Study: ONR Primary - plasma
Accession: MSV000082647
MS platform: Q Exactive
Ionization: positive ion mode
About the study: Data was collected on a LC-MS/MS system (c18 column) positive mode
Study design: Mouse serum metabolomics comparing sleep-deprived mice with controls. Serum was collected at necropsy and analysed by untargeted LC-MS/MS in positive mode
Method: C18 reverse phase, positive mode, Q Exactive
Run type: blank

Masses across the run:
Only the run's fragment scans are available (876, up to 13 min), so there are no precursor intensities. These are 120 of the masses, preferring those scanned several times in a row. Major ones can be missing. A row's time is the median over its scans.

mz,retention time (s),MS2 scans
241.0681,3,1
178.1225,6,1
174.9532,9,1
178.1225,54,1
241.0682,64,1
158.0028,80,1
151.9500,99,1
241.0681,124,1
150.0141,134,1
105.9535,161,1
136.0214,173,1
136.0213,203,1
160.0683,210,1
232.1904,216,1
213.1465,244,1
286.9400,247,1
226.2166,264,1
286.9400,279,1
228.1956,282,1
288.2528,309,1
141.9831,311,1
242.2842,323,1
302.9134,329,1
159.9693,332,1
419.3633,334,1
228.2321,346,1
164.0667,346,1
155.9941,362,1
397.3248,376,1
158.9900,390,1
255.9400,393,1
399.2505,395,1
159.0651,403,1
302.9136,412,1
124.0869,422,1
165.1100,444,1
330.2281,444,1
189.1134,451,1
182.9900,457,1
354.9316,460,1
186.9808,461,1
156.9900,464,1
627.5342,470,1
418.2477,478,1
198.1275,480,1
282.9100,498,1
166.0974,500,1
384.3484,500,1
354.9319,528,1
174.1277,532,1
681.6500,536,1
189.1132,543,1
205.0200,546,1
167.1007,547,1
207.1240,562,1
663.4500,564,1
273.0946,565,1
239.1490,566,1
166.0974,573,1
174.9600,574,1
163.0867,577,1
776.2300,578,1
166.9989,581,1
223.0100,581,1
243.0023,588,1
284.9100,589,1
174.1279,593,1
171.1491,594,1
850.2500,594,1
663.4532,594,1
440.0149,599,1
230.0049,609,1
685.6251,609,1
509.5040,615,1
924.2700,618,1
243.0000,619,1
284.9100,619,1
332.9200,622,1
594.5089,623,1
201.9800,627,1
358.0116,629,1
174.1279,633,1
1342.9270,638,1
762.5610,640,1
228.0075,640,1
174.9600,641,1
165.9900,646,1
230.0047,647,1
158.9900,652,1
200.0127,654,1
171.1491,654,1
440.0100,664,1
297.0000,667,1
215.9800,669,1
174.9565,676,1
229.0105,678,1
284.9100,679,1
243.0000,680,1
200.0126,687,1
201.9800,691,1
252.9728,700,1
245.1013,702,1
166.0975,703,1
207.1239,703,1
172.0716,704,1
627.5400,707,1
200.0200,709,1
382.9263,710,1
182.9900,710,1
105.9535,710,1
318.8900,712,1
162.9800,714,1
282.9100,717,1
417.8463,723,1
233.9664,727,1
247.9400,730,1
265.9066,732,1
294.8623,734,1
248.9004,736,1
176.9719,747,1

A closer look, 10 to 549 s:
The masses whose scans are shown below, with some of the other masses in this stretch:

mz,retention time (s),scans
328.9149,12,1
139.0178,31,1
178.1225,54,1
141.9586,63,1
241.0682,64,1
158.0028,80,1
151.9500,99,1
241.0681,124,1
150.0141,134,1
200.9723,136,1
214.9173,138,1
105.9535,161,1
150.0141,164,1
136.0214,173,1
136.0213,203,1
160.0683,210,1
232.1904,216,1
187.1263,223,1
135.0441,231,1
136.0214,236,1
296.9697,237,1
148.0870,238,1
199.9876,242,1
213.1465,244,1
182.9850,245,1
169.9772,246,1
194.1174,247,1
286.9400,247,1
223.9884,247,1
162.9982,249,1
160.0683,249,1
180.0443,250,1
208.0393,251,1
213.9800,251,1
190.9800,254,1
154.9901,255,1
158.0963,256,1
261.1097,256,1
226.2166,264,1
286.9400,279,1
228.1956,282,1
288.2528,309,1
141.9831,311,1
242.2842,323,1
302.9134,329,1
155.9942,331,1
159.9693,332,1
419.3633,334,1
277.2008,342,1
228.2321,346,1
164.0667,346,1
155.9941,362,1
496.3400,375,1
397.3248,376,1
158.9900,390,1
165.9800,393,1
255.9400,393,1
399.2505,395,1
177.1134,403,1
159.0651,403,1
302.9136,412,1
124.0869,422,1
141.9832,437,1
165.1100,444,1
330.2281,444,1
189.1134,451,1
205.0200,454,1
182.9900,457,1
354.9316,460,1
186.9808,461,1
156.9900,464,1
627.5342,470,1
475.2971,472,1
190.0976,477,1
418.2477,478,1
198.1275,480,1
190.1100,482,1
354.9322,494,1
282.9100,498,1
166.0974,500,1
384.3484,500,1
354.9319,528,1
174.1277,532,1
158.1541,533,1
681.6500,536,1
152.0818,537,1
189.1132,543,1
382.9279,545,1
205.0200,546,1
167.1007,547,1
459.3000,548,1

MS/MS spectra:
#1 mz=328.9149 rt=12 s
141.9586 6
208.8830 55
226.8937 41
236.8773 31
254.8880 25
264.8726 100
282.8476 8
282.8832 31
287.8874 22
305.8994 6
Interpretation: Likely inorganic or metal-containing ion. (p = 0.80)

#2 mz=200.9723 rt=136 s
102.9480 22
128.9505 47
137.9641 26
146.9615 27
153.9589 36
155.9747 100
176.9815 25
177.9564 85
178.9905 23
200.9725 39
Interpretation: Likely inorganic or metal-containing ion. (p = 0.80)

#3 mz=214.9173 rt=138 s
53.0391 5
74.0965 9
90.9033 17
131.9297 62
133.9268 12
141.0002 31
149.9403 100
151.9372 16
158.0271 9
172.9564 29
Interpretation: Likely inorganic or metal-containing ion. (p = 0.80)

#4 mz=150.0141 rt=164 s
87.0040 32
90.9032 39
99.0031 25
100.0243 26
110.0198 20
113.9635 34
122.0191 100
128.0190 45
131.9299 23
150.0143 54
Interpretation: Losses from the precursor: CO to 122.0191. No confident formula. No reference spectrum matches.

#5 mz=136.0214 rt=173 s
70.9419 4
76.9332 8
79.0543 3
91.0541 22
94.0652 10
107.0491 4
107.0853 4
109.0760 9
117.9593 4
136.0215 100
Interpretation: Likely inorganic or metal-containing ion. A better scan would help confirm this. (p = 0.78)

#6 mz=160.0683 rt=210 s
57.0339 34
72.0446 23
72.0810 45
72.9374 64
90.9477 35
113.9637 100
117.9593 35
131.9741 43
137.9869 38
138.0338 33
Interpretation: Likely inorganic or metal-containing ion. (p = 0.80)

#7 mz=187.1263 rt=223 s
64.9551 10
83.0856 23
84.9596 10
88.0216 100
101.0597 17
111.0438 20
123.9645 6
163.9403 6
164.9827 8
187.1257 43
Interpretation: [M+H]+ of C9H18N2S; best candidate, uncertain: 3-cyclohexyl-1,1-dimethylthiourea, CN(C)C(=S)NC1CCCCC1. The call may need more than this one scan. (p = 0.51).
Ranked candidates for C9H18N2S [M+H]+: 3-cyclohexyl-1,1-dimethylthiourea, CN(C)C(=S)NC1CCCCC1 0.51; something else 0.49
Peak assignments: m/z 83.0856 C6H11+ (C3H8N2S lost); m/z 88.0216 C3H6NS+ (C6H13N lost); m/z 187.1257 precursor

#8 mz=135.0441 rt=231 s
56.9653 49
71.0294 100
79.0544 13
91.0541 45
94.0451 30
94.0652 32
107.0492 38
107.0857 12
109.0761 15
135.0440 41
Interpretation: Best ion formula, uncertain: C8H7O2+.

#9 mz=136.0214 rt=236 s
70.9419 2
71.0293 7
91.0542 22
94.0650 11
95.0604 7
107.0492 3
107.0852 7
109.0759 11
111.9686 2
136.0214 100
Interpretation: No confident formula. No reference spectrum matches.

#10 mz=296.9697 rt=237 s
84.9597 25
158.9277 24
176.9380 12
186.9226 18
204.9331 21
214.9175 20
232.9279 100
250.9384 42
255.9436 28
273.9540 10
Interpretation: Likely inorganic or metal-containing ion. (p = 0.80)

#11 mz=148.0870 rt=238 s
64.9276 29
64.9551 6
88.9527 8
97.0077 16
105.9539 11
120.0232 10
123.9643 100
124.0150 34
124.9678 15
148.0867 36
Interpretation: Best ion formula, uncertain: C8H10N3+. The call may need more than this one scan. Some main peaks are unassigned, so the spectrum may be mixed.

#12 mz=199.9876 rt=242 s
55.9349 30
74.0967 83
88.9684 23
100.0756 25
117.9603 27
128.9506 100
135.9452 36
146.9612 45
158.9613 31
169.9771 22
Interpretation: Likely inorganic or metal-containing ion. (p = 0.80)

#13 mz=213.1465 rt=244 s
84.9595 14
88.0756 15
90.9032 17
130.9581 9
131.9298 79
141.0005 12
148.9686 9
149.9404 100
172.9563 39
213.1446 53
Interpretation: Likely inorganic or metal-containing ion. A better scan would help confirm this. (p = 0.78)

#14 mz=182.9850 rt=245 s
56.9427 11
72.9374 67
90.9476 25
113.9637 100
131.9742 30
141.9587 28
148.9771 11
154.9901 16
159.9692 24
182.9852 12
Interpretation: Likely inorganic or metal-containing ion. (p = 0.80)

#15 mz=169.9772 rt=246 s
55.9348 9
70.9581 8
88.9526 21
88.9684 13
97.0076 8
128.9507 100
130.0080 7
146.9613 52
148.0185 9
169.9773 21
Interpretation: Likely inorganic or metal-containing ion. (p = 0.80)

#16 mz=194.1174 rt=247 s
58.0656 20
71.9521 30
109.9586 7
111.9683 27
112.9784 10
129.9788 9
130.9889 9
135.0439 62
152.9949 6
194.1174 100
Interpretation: Likely formula C11H16NO2 ([M]+, ion C11H16NO2+).

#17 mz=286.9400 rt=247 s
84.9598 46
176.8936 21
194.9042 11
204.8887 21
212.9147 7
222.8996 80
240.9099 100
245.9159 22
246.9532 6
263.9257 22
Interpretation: Likely inorganic or metal-containing ion. (p = 0.80)

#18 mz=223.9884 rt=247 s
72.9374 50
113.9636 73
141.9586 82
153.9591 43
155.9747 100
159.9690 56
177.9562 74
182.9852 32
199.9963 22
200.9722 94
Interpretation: Likely inorganic or metal-containing ion. (p = 0.80)

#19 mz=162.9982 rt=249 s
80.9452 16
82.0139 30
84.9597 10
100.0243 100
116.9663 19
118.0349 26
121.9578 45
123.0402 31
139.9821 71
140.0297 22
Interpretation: Likely inorganic or metal-containing ion. A better scan would help confirm this. (p = 0.78)

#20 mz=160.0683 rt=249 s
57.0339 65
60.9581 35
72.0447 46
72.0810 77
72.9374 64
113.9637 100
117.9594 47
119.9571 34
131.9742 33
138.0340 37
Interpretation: No confident formula. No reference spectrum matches.

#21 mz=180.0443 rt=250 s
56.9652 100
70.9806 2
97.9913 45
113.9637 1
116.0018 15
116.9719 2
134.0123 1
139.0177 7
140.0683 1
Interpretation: Reads as calcium adduct ion (CaC6H10N3O+). (p = 0.94)

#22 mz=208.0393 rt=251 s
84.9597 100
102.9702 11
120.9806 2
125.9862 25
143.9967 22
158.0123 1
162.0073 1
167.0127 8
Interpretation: Reads as calcium adduct ion (CaC7H10N3O2+). (p = 0.80)

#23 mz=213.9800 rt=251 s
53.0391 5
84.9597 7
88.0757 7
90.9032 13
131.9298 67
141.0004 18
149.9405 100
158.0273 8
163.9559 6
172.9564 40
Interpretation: Likely inorganic or metal-containing ion. (p = 0.80)

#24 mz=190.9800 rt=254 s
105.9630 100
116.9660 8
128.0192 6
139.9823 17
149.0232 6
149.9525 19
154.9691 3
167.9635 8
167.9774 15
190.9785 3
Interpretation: Likely inorganic or metal-containing ion. (p = 0.80)

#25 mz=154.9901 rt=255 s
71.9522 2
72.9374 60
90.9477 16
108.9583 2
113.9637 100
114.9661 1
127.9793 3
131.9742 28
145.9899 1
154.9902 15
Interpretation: Likely inorganic or metal-containing ion. (p = 0.80)

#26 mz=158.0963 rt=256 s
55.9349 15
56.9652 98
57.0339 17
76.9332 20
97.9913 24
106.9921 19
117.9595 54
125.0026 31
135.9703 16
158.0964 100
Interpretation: Best ion formula, uncertain: C11H12N+. This ion alone may not settle the call. Some main peaks are unassigned, so the spectrum may be mixed.

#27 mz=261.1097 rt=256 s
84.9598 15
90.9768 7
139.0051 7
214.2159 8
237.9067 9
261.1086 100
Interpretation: Best ion formula, uncertain: C13H18NaO4+. This ion alone may not settle the call.

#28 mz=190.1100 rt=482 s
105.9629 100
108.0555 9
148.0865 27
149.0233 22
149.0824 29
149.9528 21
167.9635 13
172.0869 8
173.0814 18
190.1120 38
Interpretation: No confident formula. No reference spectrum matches.

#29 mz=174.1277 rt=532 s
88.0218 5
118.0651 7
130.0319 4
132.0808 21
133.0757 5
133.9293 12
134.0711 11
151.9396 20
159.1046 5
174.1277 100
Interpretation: [M+H]+ of C12H15N; best candidate, uncertain: 2,2,4-Trimethyl-1,2-dihydroquinoline, CC1=CC(C)(C)Nc2ccccc21.

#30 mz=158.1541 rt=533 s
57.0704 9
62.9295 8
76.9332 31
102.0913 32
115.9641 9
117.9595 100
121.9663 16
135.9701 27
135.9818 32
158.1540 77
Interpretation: Likely formula C9H19NO ([M+H]+, ion C9H20NO+).

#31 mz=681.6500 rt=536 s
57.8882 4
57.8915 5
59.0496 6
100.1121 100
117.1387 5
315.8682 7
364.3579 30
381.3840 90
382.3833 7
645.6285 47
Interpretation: Tentatively CCCCCCC(O)CCCCCCCCCCC(=O)NCCCCCCNC(=O)CCCCCCCCCCC(O)CCCCCC or a related isomer (C42H84N2O4, [M+H]+). (p = 0.58). Class: Fatty Acyls.
Peak assignments: m/z 59.0496 C3H7O+; m/z 100.1121 C6H14N+; m/z 117.1387 C6H17N2+; m/z 364.3579 C24H46NO+; m/z 381.3840 C24H49N2O+; m/z 645.6285 C42H81N2O2+ (2 H2O lost)

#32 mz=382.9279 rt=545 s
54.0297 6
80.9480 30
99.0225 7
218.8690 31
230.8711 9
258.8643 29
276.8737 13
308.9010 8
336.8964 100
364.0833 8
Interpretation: Likely inorganic or metal-containing ion. (p = 0.80)

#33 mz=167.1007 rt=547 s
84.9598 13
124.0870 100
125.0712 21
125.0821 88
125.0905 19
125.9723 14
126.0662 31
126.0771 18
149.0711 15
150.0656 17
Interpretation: Likely formula C8H11N3O ([M+H]+, ion C8H12N3O+). The selected precursor is its M+1 isotope peak. (p = 0.87)

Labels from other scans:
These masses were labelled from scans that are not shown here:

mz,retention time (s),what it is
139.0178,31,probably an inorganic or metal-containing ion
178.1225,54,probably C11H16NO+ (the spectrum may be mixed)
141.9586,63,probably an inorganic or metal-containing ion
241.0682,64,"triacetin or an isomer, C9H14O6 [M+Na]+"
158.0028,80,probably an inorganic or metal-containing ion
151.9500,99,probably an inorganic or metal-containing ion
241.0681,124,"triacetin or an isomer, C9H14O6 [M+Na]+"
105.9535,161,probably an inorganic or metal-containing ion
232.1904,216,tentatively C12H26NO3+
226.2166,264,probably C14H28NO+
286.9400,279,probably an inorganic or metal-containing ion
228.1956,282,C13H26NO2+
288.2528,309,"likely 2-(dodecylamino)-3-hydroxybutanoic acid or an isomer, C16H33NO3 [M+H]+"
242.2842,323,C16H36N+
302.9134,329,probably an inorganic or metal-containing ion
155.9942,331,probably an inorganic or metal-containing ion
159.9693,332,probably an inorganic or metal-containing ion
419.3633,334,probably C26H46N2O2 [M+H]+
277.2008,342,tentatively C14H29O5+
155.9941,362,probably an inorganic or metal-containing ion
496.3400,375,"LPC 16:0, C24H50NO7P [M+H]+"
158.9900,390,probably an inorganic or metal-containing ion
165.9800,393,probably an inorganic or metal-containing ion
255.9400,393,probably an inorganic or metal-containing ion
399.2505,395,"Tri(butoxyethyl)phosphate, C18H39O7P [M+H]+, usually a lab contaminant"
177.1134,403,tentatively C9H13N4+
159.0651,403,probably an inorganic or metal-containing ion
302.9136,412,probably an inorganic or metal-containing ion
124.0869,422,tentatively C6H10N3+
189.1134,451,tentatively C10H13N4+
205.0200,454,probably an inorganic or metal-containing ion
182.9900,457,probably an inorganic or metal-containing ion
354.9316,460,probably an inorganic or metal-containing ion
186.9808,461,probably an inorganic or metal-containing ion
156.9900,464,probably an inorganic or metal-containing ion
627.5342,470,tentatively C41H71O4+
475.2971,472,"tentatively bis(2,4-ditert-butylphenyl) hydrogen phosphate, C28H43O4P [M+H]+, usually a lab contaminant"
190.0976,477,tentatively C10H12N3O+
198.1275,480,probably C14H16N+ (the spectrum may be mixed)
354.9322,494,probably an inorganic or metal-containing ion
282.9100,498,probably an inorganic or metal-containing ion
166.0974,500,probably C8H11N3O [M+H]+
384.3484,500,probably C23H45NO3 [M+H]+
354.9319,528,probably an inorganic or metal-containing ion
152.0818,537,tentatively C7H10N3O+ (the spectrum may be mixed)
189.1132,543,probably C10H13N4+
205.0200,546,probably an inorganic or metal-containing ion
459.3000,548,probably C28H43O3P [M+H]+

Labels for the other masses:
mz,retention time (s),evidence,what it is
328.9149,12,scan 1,probably an inorganic or metal-containing ion
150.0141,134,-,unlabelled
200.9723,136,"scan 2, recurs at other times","probably an inorganic or metal-containing ion (perhaps background, or a peak's tail)"
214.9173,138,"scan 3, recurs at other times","probably an inorganic or metal-containing ion (perhaps background, or a peak's tail)"
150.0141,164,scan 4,unlabelled
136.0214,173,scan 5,probably an inorganic or metal-containing ion
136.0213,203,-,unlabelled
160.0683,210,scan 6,probably an inorganic or metal-containing ion
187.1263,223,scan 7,"tentatively 3-cyclohexyl-1,1-dimethylthiourea, C9H18N2S [M+H]+"
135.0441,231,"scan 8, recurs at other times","tentatively C8H7O2+ (perhaps background, or a peak's tail)"
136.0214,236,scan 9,unlabelled
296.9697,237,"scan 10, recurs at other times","probably an inorganic or metal-containing ion (perhaps background, or a peak's tail)"
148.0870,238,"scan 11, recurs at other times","tentatively C8H10N3+ (the spectrum may be mixed) (perhaps background, or a peak's tail)"
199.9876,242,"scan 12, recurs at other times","probably an inorganic or metal-containing ion (perhaps background, or a peak's tail)"
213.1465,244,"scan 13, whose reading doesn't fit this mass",unlabelled
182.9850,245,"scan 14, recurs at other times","probably an inorganic or metal-containing ion (perhaps background, or a peak's tail)"
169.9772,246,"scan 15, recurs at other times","probably an inorganic or metal-containing ion (perhaps background, or a peak's tail)"
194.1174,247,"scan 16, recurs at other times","probably C11H16NO2 [M]+ (perhaps background, or a peak's tail)"
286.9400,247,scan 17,probably an inorganic or metal-containing ion
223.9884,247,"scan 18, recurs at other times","probably an inorganic or metal-containing ion (perhaps background, or a peak's tail)"
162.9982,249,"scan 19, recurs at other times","probably an inorganic or metal-containing ion (perhaps background, or a peak's tail)"
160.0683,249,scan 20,unlabelled
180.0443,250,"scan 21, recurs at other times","probably a calcium adduct ion (perhaps background, or a peak's tail)"
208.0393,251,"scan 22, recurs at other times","probably a calcium adduct ion (perhaps background, or a peak's tail)"
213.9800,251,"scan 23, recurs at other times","probably an inorganic or metal-containing ion (perhaps background, or a peak's tail)"
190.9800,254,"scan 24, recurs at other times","probably an inorganic or metal-containing ion (perhaps background, or a peak's tail)"
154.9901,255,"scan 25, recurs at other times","probably an inorganic or metal-containing ion (perhaps background, or a peak's tail)"
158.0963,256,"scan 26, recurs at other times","tentatively C11H12N+ (the spectrum may be mixed) (perhaps background, or a peak's tail)"
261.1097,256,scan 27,tentatively C13H18NaO4+
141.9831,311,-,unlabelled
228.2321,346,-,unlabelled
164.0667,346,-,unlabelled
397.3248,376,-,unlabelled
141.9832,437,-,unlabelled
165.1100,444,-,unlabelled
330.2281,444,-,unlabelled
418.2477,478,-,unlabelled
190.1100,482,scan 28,unlabelled
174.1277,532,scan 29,"tentatively 2,2,4-Trimethyl-1,2-dihydroquinoline, C12H15N [M+H]+, usually a lab contaminant"
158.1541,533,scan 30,probably C9H19NO [M+H]+
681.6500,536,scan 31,"tentatively CCCCCCC(O)CCCCCCCCCCC(=O)NCCCCCCNC(=O)CCCCCCCCCCC(O)CCCCCC or an isomer, C42H84N2O4 [M+H]+, usually a lab contaminant"
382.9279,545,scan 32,probably an inorganic or metal-containing ion
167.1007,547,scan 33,perhaps an isotope peak of C8H12N3O+